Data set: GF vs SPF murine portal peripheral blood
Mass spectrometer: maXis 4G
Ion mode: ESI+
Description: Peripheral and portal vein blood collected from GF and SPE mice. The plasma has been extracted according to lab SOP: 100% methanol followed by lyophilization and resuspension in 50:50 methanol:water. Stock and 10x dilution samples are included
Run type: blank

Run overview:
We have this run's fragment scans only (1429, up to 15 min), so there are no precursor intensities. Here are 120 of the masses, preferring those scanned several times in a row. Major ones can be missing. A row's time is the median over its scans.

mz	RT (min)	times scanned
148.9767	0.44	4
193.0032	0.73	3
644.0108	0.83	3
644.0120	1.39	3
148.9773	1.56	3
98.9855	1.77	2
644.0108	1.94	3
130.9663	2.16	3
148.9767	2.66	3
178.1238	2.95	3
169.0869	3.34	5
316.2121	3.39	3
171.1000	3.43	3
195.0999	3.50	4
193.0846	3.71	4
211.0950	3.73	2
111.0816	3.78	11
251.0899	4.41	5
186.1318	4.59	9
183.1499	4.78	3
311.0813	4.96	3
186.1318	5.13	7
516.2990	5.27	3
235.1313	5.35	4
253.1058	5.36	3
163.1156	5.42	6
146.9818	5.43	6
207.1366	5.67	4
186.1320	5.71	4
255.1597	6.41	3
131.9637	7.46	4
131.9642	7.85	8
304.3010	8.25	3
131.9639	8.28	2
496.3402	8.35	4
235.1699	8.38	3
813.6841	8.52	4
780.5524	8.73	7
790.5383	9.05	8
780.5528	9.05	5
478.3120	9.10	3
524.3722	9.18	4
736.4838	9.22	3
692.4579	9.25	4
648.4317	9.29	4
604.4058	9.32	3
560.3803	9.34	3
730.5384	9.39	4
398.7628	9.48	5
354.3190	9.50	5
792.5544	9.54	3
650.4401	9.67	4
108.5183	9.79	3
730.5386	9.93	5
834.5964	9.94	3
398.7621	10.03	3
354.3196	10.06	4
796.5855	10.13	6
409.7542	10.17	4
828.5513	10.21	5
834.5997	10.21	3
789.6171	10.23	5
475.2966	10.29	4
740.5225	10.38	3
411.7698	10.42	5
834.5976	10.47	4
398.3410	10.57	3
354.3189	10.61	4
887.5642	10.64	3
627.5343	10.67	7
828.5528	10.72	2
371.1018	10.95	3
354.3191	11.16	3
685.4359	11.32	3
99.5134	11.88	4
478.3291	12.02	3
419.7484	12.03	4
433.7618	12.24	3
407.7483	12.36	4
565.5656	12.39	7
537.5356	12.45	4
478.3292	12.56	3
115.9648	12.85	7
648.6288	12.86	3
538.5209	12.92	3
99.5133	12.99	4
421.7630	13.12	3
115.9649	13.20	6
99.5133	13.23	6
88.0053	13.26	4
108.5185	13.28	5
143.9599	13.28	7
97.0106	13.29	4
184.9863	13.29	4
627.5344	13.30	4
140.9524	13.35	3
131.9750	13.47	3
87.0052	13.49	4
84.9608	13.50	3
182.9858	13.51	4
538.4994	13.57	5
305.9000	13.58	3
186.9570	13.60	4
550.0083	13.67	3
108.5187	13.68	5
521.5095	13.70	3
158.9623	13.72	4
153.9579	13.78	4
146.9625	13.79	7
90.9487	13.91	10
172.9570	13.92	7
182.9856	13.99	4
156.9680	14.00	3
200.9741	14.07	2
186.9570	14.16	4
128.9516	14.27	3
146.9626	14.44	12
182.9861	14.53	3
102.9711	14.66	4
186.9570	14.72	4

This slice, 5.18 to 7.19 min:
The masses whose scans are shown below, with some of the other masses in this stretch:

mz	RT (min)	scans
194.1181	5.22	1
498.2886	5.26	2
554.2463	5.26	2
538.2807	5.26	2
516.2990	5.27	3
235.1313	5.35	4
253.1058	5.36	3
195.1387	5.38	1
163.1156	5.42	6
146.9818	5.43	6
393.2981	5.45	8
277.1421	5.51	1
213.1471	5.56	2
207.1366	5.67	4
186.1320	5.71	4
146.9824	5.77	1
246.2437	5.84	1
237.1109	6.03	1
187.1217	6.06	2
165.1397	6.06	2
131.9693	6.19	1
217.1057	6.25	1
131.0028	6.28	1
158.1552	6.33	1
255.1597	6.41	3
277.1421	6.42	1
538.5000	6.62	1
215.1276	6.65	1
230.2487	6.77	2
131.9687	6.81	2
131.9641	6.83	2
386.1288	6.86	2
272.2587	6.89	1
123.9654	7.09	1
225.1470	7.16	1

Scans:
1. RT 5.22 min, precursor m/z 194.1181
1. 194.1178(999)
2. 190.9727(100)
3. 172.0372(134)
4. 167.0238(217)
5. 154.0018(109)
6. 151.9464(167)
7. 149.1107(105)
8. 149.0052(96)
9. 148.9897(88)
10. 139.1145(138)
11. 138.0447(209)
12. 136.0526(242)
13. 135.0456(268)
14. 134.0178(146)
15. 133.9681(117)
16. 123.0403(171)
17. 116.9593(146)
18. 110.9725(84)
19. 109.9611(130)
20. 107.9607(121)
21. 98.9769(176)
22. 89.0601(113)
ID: Ion formula probably C11H16NO2+.

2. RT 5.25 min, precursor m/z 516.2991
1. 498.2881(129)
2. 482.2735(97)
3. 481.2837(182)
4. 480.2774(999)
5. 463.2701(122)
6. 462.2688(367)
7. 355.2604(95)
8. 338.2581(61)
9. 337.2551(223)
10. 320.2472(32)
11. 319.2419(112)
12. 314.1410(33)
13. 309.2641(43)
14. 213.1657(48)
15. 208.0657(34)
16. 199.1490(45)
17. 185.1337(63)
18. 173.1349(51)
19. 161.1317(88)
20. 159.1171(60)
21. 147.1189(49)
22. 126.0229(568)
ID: Composition C26H46NO7S+; not identified further. This scan alone may not settle the call.

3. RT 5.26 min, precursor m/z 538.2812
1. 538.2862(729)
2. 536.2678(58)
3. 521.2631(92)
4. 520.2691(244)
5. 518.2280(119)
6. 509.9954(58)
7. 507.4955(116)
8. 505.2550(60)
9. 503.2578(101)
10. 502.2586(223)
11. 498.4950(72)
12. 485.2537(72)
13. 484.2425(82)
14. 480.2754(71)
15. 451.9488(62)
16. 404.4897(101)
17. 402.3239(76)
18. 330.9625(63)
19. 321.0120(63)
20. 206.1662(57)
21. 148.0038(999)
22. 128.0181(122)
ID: [M+Na]+ of C26H45NO7S; a weak lead is Taurocholic acid, CC(CCC(=O)NCCS(=O)(=O)O)C1CCC2C3C(O)CC4CC(O)CCC4(C)C3CC(O)C12C or something close to it. (p = 0.58). Likely class: Steroids and steroid derivatives.
Peak formulas, by exact mass: 538.2862: C26H45NNaO7S+ (precursor) | 402.3239: C22H44NO5+ | 128.0181: C5H6NOS+

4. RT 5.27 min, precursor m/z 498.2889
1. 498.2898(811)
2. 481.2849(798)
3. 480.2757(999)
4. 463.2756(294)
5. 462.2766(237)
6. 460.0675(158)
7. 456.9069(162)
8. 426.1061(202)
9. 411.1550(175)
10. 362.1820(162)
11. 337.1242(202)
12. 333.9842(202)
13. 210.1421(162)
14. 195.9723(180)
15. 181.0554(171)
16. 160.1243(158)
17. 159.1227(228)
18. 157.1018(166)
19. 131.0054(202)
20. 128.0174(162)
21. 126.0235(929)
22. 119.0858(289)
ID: C26H44NO6S+; most likely C26H43NO6S as [M+H]+. No structure assigned.

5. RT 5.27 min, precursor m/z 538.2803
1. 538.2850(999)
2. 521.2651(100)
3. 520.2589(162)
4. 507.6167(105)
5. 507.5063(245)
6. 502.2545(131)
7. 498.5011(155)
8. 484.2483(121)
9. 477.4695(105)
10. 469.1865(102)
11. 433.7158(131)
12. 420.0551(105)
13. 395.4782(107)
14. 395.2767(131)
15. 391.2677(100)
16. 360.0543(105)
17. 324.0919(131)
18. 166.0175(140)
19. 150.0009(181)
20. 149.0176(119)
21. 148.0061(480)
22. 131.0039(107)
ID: C26H45NNaO7S+; most likely C26H45NO7S as [M+Na]+. No structure assigned.

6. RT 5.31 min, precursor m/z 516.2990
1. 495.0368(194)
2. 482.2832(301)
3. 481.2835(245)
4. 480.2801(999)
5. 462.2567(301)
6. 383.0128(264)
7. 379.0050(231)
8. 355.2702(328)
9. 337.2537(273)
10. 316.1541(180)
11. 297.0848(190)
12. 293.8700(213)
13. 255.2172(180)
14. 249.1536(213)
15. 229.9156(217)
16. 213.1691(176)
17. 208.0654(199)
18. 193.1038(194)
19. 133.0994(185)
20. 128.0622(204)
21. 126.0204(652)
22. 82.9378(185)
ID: Appears at about the same time as scan 3, and together they fit one molecule, C26H45NO7S, as [M+Na]+ there and [M+H]+ here. That would make the ion C26H46NO7S+.

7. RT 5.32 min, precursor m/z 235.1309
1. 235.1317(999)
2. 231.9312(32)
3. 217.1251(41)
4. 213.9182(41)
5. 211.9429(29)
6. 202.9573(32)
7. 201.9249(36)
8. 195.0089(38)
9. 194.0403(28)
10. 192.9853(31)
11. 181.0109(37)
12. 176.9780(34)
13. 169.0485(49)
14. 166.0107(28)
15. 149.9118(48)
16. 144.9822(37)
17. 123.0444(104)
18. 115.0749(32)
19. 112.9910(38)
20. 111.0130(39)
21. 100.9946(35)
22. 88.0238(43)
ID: Ion formula probably C12H20NaO3+.

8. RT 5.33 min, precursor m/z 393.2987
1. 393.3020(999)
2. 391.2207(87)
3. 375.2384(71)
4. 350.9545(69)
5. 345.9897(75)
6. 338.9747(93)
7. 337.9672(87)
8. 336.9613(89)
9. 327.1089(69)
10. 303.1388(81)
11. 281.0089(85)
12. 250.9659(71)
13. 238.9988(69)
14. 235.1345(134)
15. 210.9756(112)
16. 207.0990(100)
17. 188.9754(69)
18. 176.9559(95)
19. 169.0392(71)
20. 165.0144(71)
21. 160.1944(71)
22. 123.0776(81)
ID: Ion formula probably C22H42NaO4+. Another ion of the same compound would help confirm this.

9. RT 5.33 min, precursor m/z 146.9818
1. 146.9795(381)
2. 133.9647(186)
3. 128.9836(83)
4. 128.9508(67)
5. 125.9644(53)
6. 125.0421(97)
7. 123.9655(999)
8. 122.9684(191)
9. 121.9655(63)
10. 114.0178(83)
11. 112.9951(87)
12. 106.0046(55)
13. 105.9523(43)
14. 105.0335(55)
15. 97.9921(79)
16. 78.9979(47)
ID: Likely inorganic or metal-containing ion. (p = 0.80)

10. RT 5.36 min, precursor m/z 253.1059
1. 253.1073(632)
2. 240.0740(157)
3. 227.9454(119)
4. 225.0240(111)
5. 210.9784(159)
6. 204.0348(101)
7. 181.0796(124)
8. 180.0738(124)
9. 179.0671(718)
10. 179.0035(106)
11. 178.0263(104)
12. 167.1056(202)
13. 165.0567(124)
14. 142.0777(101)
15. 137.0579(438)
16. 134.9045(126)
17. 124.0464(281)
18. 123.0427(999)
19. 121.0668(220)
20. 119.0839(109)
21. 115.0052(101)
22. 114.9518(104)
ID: Losses from the precursor: C3H2O3 to 167.1056.

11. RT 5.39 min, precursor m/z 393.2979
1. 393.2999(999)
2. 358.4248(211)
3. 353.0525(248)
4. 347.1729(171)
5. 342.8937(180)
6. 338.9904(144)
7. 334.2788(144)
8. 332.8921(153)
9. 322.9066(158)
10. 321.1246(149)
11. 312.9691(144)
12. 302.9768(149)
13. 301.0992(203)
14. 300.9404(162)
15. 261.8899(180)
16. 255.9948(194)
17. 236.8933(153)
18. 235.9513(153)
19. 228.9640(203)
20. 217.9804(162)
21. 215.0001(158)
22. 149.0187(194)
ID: Ion formula probably C22H42NaO4+. Another ion of the same compound would help confirm this. Some main peaks are unassigned, so the spectrum may be mixed.

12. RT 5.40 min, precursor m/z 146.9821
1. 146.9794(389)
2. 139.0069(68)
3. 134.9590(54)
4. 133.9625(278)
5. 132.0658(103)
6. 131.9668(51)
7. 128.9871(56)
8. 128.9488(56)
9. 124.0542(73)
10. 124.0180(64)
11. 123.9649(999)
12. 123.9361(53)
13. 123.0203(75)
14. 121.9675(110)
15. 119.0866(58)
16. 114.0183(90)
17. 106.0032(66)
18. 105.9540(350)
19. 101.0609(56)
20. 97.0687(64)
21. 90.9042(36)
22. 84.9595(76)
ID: Likely inorganic or metal-containing ion. This scan alone may not settle the call. (p = 0.72)

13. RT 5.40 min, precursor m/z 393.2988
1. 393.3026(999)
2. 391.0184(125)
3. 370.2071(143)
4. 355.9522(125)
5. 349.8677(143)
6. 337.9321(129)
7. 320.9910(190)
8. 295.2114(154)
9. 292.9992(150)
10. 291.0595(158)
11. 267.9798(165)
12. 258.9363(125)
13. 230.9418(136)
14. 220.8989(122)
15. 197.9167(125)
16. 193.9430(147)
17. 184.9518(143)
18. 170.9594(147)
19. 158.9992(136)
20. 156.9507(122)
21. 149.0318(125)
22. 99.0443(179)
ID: Ion formula probably C22H42NaO4+. Another ion of the same compound would help confirm this. Some main peaks are unassigned, so the spectrum may be mixed.

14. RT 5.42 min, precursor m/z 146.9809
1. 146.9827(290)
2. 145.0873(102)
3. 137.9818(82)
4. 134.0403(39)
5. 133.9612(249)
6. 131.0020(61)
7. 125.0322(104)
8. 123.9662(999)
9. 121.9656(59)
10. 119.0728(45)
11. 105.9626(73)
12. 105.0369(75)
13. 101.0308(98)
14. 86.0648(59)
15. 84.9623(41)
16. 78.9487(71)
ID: Likely inorganic or metal-containing ion. This scan alone may not settle the call. (p = 0.72)

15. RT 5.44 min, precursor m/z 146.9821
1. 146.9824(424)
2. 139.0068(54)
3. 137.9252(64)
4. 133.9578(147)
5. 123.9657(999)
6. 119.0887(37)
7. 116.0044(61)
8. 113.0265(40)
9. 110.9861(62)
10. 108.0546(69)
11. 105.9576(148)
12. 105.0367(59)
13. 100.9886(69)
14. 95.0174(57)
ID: Likely inorganic or metal-containing ion. (p = 0.65)

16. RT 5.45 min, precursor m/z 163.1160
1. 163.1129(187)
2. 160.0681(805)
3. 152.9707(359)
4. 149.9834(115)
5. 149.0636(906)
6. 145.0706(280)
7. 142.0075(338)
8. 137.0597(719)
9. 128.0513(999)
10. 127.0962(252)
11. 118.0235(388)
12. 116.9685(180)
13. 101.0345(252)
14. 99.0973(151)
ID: Losses from the precursor: 2 H2O to 127.0962.

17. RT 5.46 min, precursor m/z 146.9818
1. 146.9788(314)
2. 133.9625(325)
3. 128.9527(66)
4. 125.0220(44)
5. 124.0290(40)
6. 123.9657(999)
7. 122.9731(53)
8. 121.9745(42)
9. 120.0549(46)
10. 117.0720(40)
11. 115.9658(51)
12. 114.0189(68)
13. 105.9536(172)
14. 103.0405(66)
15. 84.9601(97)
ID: Likely inorganic or metal-containing ion. (p = 0.80)

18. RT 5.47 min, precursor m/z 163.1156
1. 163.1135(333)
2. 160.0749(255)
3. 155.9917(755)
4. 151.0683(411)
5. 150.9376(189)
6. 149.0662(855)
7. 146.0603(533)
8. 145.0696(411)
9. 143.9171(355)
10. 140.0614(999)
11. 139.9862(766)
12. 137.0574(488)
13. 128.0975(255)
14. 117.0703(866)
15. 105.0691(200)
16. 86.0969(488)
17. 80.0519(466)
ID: Unknown.

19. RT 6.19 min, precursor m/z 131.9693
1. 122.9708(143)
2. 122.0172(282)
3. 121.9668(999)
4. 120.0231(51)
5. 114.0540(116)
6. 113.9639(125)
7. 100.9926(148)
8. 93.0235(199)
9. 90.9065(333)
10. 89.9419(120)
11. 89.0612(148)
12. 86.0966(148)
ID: Likely inorganic or metal-containing ion. (p = 0.80)

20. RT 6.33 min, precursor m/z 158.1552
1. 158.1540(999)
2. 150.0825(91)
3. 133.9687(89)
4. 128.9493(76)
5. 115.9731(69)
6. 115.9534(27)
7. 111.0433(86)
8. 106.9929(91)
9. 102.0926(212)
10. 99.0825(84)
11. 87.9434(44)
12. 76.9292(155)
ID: Losses from the precursor: C4H8 to 102.0926, C3H9N to 99.0825.

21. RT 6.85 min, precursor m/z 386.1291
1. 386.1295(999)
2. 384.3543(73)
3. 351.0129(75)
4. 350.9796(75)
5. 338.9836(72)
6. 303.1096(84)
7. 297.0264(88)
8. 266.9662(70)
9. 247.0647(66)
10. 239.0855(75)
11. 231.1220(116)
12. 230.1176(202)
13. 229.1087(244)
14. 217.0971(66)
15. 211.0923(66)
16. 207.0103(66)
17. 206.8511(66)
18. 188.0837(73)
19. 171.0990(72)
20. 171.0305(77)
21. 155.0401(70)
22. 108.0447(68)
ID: Ion formula probably C18H20N5O3S+. This scan alone may not settle the call. (p = 0.79).
Candidates for C18H19N5O3S [M+H]+, with the chance of each: COc1ccc(C)c(Nc2nccnc2NS(=O)(=O)c2cccc(N)c2)c1 0.10 | none of these 0.90
Peak formulas, by exact mass: 386.1295: C18H20N5O3S+ (precursor) | 247.0647: C16H9NO2+• | 239.0855: C11H15N2O2S+ | 231.1220: C15H19S+ | 230.1176: C12H14N4O+• | 229.1087: C12H13N4O+ | 217.0971: C10H11N5O+• | 211.0923: C10H15N2OS+ | 207.0103: C8H5N3O2S+• | 188.0837: C10H10N3O+ | 155.0401: C5H7N4S+ | 108.0447: C6H6NO+

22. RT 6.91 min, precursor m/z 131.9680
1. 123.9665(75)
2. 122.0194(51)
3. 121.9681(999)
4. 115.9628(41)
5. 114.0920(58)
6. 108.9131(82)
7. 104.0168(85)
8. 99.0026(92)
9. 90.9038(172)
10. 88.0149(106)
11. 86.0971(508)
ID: Likely inorganic or metal-containing ion. (p = 0.80)

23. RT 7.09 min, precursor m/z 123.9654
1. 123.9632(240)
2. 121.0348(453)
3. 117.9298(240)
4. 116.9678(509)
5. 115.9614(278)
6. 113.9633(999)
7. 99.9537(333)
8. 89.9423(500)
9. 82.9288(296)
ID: Likely inorganic or metal-containing ion. (p = 0.65)

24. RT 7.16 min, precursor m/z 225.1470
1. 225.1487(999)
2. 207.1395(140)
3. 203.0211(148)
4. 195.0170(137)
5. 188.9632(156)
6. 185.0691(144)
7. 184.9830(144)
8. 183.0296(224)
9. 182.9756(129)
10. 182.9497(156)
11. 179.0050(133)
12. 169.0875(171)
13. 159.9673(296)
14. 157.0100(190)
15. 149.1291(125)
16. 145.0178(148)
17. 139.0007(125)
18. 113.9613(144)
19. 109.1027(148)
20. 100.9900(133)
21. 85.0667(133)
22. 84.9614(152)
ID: No annotation.

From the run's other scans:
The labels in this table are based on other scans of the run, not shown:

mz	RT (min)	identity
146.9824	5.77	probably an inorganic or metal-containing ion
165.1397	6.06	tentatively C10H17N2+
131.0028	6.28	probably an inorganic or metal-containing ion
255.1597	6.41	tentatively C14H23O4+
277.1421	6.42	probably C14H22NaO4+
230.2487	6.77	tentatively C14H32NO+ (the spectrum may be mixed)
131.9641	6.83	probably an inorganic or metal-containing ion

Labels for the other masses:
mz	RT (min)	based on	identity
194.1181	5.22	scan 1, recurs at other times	tentatively C11H16NO2+ (perhaps background, or a peak's tail)
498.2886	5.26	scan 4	probably C26H43NO6S [M+H]+
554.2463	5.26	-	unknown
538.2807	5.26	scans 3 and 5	tentatively Taurocholic acid or an isomer, C26H45NO7S [M+Na]+
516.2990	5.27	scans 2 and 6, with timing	probably [M+H]+ of the molecule that gives 538.2807 (tentatively Taurocholic acid or an isomer)
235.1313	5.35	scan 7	tentatively C12H20NaO3+
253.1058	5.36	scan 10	unknown
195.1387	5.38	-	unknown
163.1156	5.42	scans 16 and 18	unknown
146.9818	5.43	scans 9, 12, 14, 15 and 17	probably an inorganic or metal-containing ion
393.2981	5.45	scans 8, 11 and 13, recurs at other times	tentatively C22H42NaO4+ (perhaps background, or a peak's tail)
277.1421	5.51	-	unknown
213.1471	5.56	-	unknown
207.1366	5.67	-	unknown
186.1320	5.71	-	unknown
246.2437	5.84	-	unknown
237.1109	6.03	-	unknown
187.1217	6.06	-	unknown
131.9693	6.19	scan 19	probably an inorganic or metal-containing ion
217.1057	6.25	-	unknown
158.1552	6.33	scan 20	unknown
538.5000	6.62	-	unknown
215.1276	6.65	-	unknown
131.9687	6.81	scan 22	probably an inorganic or metal-containing ion
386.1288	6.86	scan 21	tentatively C18H20N5O3S+
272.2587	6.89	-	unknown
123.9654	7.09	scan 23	probably an inorganic or metal-containing ion
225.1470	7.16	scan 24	unknown

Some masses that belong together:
- At 5.26 min, 2 masses probably come from one molecule, tentatively Taurocholic acid or an isomer (C26H45NO7S): 538.2807 [M+Na]+ and 516.2990 [M+H]+.